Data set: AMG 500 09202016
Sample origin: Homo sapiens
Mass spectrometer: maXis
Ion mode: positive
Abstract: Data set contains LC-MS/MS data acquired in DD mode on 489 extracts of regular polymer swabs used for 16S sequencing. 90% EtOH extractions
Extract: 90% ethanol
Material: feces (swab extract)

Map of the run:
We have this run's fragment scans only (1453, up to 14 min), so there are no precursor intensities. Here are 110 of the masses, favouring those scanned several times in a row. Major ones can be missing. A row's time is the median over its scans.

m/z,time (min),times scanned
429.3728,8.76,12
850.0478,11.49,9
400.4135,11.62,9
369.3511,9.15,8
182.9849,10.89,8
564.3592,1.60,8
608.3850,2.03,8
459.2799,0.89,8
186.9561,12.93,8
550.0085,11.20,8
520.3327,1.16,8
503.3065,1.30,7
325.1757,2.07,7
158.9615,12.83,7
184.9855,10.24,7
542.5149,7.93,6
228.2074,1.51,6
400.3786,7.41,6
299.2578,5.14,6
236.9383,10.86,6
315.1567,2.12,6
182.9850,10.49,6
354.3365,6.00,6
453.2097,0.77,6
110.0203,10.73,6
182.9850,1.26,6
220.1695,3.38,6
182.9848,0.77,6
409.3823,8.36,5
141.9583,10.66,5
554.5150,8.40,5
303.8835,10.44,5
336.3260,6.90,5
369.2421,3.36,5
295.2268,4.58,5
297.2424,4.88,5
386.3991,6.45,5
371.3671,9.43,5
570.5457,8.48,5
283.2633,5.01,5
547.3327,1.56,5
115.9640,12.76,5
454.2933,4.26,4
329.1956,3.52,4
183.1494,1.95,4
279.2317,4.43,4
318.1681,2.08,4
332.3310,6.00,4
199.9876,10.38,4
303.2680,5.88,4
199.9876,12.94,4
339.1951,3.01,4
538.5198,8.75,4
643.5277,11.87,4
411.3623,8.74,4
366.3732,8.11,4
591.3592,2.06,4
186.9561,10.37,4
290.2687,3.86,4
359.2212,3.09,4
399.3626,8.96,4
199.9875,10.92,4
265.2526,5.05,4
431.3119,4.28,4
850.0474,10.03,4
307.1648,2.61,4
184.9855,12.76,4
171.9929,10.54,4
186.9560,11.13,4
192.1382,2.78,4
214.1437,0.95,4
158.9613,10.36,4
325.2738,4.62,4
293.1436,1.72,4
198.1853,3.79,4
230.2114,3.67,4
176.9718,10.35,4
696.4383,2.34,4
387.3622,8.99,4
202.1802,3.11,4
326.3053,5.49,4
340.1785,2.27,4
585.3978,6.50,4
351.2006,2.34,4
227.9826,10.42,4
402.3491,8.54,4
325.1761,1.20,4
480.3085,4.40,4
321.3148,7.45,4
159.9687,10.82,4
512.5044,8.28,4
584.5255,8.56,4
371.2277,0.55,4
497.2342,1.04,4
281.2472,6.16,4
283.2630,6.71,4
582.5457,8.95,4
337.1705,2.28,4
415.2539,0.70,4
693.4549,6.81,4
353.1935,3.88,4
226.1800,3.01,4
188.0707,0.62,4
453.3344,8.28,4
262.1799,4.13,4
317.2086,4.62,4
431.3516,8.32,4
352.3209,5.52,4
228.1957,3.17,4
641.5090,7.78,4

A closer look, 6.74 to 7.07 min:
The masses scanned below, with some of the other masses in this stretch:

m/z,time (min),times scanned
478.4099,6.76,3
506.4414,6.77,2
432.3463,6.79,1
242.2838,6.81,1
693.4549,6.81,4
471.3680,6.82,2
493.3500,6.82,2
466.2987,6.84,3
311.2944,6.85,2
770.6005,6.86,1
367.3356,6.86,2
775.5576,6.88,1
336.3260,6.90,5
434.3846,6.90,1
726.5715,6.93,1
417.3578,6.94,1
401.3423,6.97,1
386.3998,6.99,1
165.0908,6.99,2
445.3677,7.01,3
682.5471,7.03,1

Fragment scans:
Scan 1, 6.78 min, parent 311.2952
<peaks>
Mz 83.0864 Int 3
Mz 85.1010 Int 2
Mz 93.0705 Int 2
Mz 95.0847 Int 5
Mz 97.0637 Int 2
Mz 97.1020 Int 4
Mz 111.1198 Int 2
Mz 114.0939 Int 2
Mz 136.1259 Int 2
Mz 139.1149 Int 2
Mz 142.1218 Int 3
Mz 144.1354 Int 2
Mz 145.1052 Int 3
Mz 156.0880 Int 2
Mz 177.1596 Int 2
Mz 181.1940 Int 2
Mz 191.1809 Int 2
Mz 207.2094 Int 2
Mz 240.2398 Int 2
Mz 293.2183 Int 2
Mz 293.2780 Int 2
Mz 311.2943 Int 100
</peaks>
Ion formula probably C20H39O2+.

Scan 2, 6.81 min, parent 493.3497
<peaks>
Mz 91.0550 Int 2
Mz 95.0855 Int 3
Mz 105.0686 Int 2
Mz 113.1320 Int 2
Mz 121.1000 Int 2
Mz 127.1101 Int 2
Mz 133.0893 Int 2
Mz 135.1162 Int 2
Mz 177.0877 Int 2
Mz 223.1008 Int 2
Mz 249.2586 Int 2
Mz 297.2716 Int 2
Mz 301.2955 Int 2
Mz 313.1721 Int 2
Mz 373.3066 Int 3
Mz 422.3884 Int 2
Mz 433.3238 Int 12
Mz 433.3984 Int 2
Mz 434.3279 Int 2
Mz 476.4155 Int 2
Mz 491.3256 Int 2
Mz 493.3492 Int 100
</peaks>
Ion formula probably C27H50NaO6+.

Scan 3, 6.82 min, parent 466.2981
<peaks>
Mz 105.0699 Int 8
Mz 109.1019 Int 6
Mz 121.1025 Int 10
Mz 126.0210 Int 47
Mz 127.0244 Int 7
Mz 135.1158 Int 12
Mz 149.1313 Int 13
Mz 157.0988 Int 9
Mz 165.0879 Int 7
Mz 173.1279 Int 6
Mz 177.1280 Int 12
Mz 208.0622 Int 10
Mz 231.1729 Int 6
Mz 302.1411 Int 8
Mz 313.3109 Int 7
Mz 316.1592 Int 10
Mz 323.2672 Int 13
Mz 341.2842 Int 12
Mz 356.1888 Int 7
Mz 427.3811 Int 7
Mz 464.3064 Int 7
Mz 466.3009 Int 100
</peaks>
C26H44NO4S+; most likely C26H43NO4S as [M+H]+. No structure assigned.

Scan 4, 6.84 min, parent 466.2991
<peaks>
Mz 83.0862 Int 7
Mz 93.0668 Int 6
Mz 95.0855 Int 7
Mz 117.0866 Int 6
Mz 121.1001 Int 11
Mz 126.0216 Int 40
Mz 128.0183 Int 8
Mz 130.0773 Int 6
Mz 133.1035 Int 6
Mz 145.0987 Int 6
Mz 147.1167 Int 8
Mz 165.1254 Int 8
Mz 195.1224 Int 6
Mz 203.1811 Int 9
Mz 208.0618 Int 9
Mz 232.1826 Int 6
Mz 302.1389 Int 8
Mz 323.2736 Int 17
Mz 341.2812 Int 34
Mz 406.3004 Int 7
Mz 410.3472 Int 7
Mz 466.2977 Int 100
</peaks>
The ion is C26H44NO4S+.

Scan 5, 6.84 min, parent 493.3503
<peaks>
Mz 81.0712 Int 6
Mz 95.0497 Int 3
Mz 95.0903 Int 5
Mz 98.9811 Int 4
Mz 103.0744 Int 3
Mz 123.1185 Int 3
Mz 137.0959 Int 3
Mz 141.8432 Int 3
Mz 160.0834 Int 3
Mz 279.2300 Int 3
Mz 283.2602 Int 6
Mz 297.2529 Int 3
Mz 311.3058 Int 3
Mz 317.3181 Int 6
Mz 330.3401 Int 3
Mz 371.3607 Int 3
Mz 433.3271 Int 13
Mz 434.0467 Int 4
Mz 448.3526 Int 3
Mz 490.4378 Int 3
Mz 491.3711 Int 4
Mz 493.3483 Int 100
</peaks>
Ion formula probably C27H50NaO6+.

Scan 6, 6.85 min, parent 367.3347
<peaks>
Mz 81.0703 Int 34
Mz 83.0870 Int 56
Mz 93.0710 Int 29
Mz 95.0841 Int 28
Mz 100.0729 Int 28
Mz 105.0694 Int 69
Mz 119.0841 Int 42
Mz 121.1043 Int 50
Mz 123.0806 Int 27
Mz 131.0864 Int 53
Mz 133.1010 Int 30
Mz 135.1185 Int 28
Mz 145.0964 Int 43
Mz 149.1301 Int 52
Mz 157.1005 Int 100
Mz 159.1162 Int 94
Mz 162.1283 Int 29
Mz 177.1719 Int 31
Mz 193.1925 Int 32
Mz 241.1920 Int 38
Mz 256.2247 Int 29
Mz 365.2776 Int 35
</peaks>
Ranked ion formulas (unconfirmed): C27H43+ 0.16. Fragments with one fitting formula: 162.1283 C11H16N+, 159.1162 C12H15+, 157.1005 C12H13+, 145.0964 C6H13N2O2+, 133.1010 C10H13+, 123.0806 C8H11O+, 105.0694 C8H9+, 81.0703 C6H9+.

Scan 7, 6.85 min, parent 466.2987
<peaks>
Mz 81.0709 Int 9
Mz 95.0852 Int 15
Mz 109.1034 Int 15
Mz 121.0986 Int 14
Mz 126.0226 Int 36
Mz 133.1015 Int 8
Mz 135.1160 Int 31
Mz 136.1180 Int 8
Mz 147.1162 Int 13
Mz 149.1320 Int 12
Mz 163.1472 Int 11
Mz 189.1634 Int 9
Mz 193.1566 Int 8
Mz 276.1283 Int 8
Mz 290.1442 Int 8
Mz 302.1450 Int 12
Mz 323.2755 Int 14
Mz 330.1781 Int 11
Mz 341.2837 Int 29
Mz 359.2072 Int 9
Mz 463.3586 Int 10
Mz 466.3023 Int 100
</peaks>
Fragments with one fitting formula: 149.1320 C11H17+, 147.1162 C11H15+, 133.1015 C10H13+, 95.0852 C7H11+.

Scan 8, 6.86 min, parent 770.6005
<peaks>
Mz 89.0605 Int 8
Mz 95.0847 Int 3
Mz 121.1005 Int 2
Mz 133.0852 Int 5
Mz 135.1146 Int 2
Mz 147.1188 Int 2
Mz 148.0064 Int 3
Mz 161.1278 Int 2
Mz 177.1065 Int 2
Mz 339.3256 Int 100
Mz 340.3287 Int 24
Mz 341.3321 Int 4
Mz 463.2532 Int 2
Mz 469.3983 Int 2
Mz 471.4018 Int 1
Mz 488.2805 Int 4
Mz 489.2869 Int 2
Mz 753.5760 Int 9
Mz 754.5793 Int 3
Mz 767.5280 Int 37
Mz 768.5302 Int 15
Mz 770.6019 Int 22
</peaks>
Ion formula probably C40H84NO12+. This ion alone may not settle the call.
Annotated peaks: 89.0605: C4H9O2+ | 133.0852: C6H13O3+ | 339.3256: C22H43O2+ | 770.6019: C40H84NO12+ (precursor)

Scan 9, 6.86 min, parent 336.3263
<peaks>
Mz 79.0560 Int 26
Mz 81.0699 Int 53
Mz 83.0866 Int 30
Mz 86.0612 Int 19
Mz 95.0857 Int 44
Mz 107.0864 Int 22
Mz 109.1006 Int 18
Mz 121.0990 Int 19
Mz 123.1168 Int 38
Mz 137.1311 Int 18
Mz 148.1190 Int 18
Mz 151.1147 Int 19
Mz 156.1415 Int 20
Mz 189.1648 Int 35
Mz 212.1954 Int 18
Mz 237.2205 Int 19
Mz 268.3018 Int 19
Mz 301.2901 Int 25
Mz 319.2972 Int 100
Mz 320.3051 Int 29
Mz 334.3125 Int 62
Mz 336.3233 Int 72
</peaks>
Neutral losses: H2O + NH3 to 301.2901. Fragments with one fitting formula: 123.1168 C9H15+, 109.1006 C8H13+, 95.0857 C7H11+, 81.0699 C6H9+.

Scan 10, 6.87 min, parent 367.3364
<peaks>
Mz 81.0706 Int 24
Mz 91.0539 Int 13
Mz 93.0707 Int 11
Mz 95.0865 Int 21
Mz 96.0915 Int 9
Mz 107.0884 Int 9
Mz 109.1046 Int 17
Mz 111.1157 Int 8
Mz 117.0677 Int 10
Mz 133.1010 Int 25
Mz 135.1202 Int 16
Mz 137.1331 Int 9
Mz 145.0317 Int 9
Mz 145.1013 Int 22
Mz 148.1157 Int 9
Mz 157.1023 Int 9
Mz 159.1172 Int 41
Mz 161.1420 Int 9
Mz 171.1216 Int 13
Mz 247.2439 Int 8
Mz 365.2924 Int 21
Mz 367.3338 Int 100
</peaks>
Tentatively 22R-hydroxycholesterol (LMST01010086), CC(C)CCC(O)C(C)C1CCC2C3CC=C4CC(O)CCC4(C)C3CCC12C or a related isomer (C27H46O2, [M+H-2H2O]+).

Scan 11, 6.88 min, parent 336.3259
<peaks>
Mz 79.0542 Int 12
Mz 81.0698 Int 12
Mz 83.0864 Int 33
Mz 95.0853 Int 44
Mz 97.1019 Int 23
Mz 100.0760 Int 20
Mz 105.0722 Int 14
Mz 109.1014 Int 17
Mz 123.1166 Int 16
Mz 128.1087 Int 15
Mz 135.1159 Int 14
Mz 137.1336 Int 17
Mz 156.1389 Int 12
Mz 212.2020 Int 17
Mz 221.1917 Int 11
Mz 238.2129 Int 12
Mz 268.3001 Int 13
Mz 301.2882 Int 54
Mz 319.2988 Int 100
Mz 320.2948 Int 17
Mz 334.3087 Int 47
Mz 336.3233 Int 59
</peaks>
Neutral losses: NH3 to 319.2988, H2O + NH3 to 301.2882. Fragments with one fitting formula: 156.1389 C9H18NO+, 123.1166 C9H15+, 109.1014 C8H13+, 100.0760 C5H10NO+, 95.0853 C7H11+, 81.0698 C6H9+, 79.0542 C6H7+.

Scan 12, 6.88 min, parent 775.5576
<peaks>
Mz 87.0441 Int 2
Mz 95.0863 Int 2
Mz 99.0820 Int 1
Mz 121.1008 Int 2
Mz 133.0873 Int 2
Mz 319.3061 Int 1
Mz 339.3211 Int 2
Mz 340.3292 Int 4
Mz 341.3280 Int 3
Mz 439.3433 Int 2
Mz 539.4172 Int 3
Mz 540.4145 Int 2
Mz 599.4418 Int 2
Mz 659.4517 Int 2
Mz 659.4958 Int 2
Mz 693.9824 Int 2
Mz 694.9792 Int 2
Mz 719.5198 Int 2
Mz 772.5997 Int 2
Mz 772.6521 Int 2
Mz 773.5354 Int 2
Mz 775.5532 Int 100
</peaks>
Ion formula probably C40H80NaO12+. This scan alone may not settle the call.

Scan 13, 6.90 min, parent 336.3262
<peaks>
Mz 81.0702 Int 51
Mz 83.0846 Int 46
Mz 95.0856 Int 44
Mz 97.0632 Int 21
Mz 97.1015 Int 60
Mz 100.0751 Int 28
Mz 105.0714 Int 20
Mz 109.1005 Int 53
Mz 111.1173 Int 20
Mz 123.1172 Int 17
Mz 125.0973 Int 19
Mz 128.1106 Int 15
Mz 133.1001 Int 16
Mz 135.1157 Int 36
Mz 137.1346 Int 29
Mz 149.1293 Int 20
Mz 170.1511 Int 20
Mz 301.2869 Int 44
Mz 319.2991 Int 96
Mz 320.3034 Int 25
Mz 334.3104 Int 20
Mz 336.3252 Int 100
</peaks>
C22H42NO+; most likely C22H41NO as [M+H]+. No structure assigned.
Annotated peaks: 81.0702: C6H9+ | 83.0846: C6H11+ | 95.0856: C7H11+ | 97.1015: C7H13+ | 100.0751: C5H10NO+ | 109.1005: C8H13+ | 111.1173: C8H15+ | 123.1172: C9H15+ | 319.2991: C22H39O+ | 336.3252: C22H42NO+ (precursor)

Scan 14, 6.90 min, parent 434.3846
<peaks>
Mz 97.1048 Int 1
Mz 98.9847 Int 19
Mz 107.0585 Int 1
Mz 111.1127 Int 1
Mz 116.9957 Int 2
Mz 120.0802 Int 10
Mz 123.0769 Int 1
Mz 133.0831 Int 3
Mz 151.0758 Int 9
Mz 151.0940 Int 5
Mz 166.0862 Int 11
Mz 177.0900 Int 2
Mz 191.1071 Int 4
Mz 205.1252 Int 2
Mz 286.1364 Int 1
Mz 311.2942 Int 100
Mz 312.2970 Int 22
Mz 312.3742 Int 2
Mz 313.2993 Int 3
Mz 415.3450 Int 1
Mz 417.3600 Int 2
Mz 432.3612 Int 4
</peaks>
The ion is C24H52NO5+. Much of the strong signal is not assigned to this ion.

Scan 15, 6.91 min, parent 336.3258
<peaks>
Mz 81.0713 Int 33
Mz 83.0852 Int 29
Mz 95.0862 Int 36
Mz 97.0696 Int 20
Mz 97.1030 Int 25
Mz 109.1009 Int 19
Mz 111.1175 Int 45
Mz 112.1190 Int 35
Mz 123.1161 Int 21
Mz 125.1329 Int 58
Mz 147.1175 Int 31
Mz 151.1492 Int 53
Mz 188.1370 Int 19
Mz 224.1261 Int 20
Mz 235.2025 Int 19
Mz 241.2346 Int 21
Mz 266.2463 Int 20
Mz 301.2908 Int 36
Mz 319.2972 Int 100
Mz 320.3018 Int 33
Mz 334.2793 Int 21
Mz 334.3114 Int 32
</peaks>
Fragments with one fitting formula: 125.1329 C9H17+, 123.1161 C9H15+, 111.1175 C8H15+, 109.1009 C8H13+, 95.0862 C7H11+, 83.0852 C6H11+.

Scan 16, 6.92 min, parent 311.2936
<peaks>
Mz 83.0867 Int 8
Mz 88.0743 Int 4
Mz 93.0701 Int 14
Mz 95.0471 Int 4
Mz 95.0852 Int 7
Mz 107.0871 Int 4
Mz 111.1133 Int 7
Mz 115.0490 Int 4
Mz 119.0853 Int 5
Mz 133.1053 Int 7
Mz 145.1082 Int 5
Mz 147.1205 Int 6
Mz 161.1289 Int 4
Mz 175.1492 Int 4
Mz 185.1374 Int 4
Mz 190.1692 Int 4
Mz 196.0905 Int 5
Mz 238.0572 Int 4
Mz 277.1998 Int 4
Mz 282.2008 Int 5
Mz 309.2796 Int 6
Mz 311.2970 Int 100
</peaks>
Fragments with one fitting formula: 95.0852 C7H11+, 93.0701 C7H9+.

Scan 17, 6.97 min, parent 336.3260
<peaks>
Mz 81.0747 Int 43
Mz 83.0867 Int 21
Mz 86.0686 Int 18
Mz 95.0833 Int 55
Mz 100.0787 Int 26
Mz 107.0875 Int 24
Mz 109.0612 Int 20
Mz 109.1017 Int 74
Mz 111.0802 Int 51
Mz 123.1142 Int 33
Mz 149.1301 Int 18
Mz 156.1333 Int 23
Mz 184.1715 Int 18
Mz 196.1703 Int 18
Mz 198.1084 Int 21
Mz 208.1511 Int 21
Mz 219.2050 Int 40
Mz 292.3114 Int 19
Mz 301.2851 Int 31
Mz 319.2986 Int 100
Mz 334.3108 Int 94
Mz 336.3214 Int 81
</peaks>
Ranked ion formulas (unconfirmed): C22H42NO+ 0.64. The first would be C22H41NO as [M+H]+. Under C22H42NO+: assigned ions: 319.2986 C22H39O+, 196.1703 C12H22NO+, 111.0802 C7H11O+, 109.1017 C8H13+. Neutral losses: NH3 to 319.2986.

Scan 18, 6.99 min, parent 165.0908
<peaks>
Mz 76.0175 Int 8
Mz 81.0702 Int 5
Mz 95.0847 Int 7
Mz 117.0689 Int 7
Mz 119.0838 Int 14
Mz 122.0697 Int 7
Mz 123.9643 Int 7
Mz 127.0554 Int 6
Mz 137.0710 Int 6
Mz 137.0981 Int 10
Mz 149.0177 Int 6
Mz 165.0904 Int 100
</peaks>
Ion formula probably C10H13O2+. Possibly formed in the source.

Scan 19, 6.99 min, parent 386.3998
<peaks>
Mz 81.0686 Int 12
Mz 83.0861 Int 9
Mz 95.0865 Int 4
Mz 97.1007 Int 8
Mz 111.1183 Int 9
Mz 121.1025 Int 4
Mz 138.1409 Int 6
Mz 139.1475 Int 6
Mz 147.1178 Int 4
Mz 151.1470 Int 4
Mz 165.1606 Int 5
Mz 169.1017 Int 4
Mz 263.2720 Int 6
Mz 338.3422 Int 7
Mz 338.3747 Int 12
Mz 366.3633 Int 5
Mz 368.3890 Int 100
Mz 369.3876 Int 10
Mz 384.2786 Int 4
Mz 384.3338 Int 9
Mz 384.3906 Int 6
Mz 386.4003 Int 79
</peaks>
C24H52NO2+; most likely C24H51NO2 as [M+H]+. No structure assigned.
Annotated peaks: 83.0861: C6H11+ | 95.0865: C7H11+ | 97.1007: C7H13+ | 139.1475: C10H19+ | 338.3422: C22H44NO+ | 368.3890: C24H50NO+ | 386.4003: C24H52NO2+ (precursor)

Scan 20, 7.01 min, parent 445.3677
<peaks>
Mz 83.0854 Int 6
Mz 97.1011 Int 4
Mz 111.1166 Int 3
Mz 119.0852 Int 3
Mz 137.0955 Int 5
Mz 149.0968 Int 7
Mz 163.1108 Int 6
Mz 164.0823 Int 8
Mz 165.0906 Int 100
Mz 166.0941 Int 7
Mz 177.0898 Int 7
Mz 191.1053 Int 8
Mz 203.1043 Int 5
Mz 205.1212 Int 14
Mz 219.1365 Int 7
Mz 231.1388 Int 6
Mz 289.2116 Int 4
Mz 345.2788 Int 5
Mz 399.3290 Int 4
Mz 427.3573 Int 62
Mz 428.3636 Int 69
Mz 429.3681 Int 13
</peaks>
C29H49O3+; most likely C29H48O3 as [M+H]+. No structure assigned. Likely class: Prenol lipids.
Annotated peaks: 83.0854: C6H11+ | 97.1011: C7H13+ | 137.0955: C9H13O+ | 149.0968: C10H13O+ | 163.1108: C11H15O+ | 165.0906: C10H13O2+ | 231.1388: C15H19O2+ | 345.2788: C23H37O2+ | 427.3573: C29H47O2+ | 428.3636: C29H48O2+•
Structure candidates for C29H48O3 [M+H]+, most likely first: 4% Cc1c(C)c2c(c(C)c1O)CC(=O)C(C)(CCCC(C)CCCC(C)CCCC(C)C)O2 | 3% Cc1c(C)c2c(c(C)c1O)CCC(C)(CCCC(C)CCCC(C)CCCC(C)C=O)O2 (in silico) | 3% Cc1c(C)c2c(c(C)c1O)CCC(C)(CCCC(C)CCCC(C)CCCC1(C)CO1)O2 (in silico) | 90% other

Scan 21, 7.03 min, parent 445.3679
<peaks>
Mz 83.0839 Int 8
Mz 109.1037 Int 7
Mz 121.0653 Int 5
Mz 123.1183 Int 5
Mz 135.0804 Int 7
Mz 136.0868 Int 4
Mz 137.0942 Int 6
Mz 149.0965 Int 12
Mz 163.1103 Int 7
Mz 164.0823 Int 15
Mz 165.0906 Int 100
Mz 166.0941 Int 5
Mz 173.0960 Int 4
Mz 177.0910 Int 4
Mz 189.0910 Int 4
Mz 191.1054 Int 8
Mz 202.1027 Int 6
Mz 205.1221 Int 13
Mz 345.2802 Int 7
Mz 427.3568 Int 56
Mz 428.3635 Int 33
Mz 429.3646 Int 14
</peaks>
C29H49O3+; most likely C29H48O3 as [M+H]+. No structure assigned. Likely class: Prenol lipids.
Annotated peaks: 121.0653: C8H9O+ | 135.0804: C9H11O+ | 149.0965: C10H13O+ | 164.0823: C10H12O2+• | 165.0906: C10H13O2+ | 173.0960: C12H13O+ | 189.0910: C12H13O2+ | 205.1221: C13H17O2+ | 345.2802: C23H37O2+ | 427.3568: C29H47O2+ | 428.3635: C29H48O2+•
Structure candidates for C29H48O3 [M+H]+, most likely first: 4% Cc1c(C)c2c(c(C)c1O)CC(=O)C(C)(CCCC(C)CCCC(C)CCCC(C)C)O2 | 3% Cc1c(C)c2c(c(C)c1O)CCC(C)(CCCC(C)CCCC(C)CCCC(C)C=O)O2 (in silico) | 3% Cc1c(C)c2c(c(C)c1O)CCC(C)(CCCC(C)CCCC(C)CCCC1(C)CO1)O2 (in silico) | 90% other

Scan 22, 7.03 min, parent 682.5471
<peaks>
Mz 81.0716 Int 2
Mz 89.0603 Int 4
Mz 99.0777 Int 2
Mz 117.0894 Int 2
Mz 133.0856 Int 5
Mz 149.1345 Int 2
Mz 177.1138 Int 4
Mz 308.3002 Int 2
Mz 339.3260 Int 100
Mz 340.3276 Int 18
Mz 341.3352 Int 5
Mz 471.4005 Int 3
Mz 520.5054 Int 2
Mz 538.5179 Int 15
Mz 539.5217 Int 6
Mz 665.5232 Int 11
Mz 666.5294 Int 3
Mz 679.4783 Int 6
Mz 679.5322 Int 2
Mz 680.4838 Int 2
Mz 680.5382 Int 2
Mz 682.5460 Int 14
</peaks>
C36H76NO10+; most likely C36H72O10 as [M+NH4]+. No structure assigned. This scan alone may not settle the call.
Annotated peaks: 339.3260: C22H43O2+ | 538.5179: C34H68NO3+ | 682.5460: C36H76NO10+ (precursor)
Structure candidates for C36H72O10 [M+NH4]+, most likely first: 16% CCCCCCCCCCCCCCCCCCCC(=O)OCCOCCOCCOCCOCCOCCOCCOCCO (in silico) | 3% CCCCCCCCC=CCCCCCCCCOCCOCCOCCOCCOCCOCCOCCOCCOCCO | 81% other

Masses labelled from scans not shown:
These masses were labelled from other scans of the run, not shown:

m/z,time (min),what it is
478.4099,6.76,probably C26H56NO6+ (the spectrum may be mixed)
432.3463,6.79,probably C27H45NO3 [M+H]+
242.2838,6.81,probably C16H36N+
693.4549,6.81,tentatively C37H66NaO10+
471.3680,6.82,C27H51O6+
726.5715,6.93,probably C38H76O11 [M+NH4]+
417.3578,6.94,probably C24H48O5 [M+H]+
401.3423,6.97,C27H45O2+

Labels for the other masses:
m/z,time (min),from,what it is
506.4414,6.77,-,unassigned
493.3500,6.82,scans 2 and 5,tentatively C27H50NaO6+
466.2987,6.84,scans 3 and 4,probably C26H43NO4S [M+H]+
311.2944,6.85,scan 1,tentatively C20H39O2+
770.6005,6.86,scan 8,tentatively C40H84NO12+
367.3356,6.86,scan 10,"tentatively 22R-hydroxycholesterol (LMST01010086) or an isomer, C27H46O2 [M+H-2H2O]+"
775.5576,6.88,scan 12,tentatively C40H80NaO12+
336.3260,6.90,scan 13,probably C22H41NO [M+H]+
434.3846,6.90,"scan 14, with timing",probably [M+NH4]+ of the molecule that gives 417.3578 (C24H48O5)
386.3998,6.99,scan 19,probably C24H51NO2 [M+H]+
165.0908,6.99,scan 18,tentatively C10H13O2+
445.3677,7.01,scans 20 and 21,probably C29H48O3 [M+H]+
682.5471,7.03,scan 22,probably C36H72O10 [M+NH4]+

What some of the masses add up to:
- At 6.94 min, 2 masses probably come from one molecule, C24H48O5: 417.3578 [M+H]+ and 434.3846 [M+NH4]+.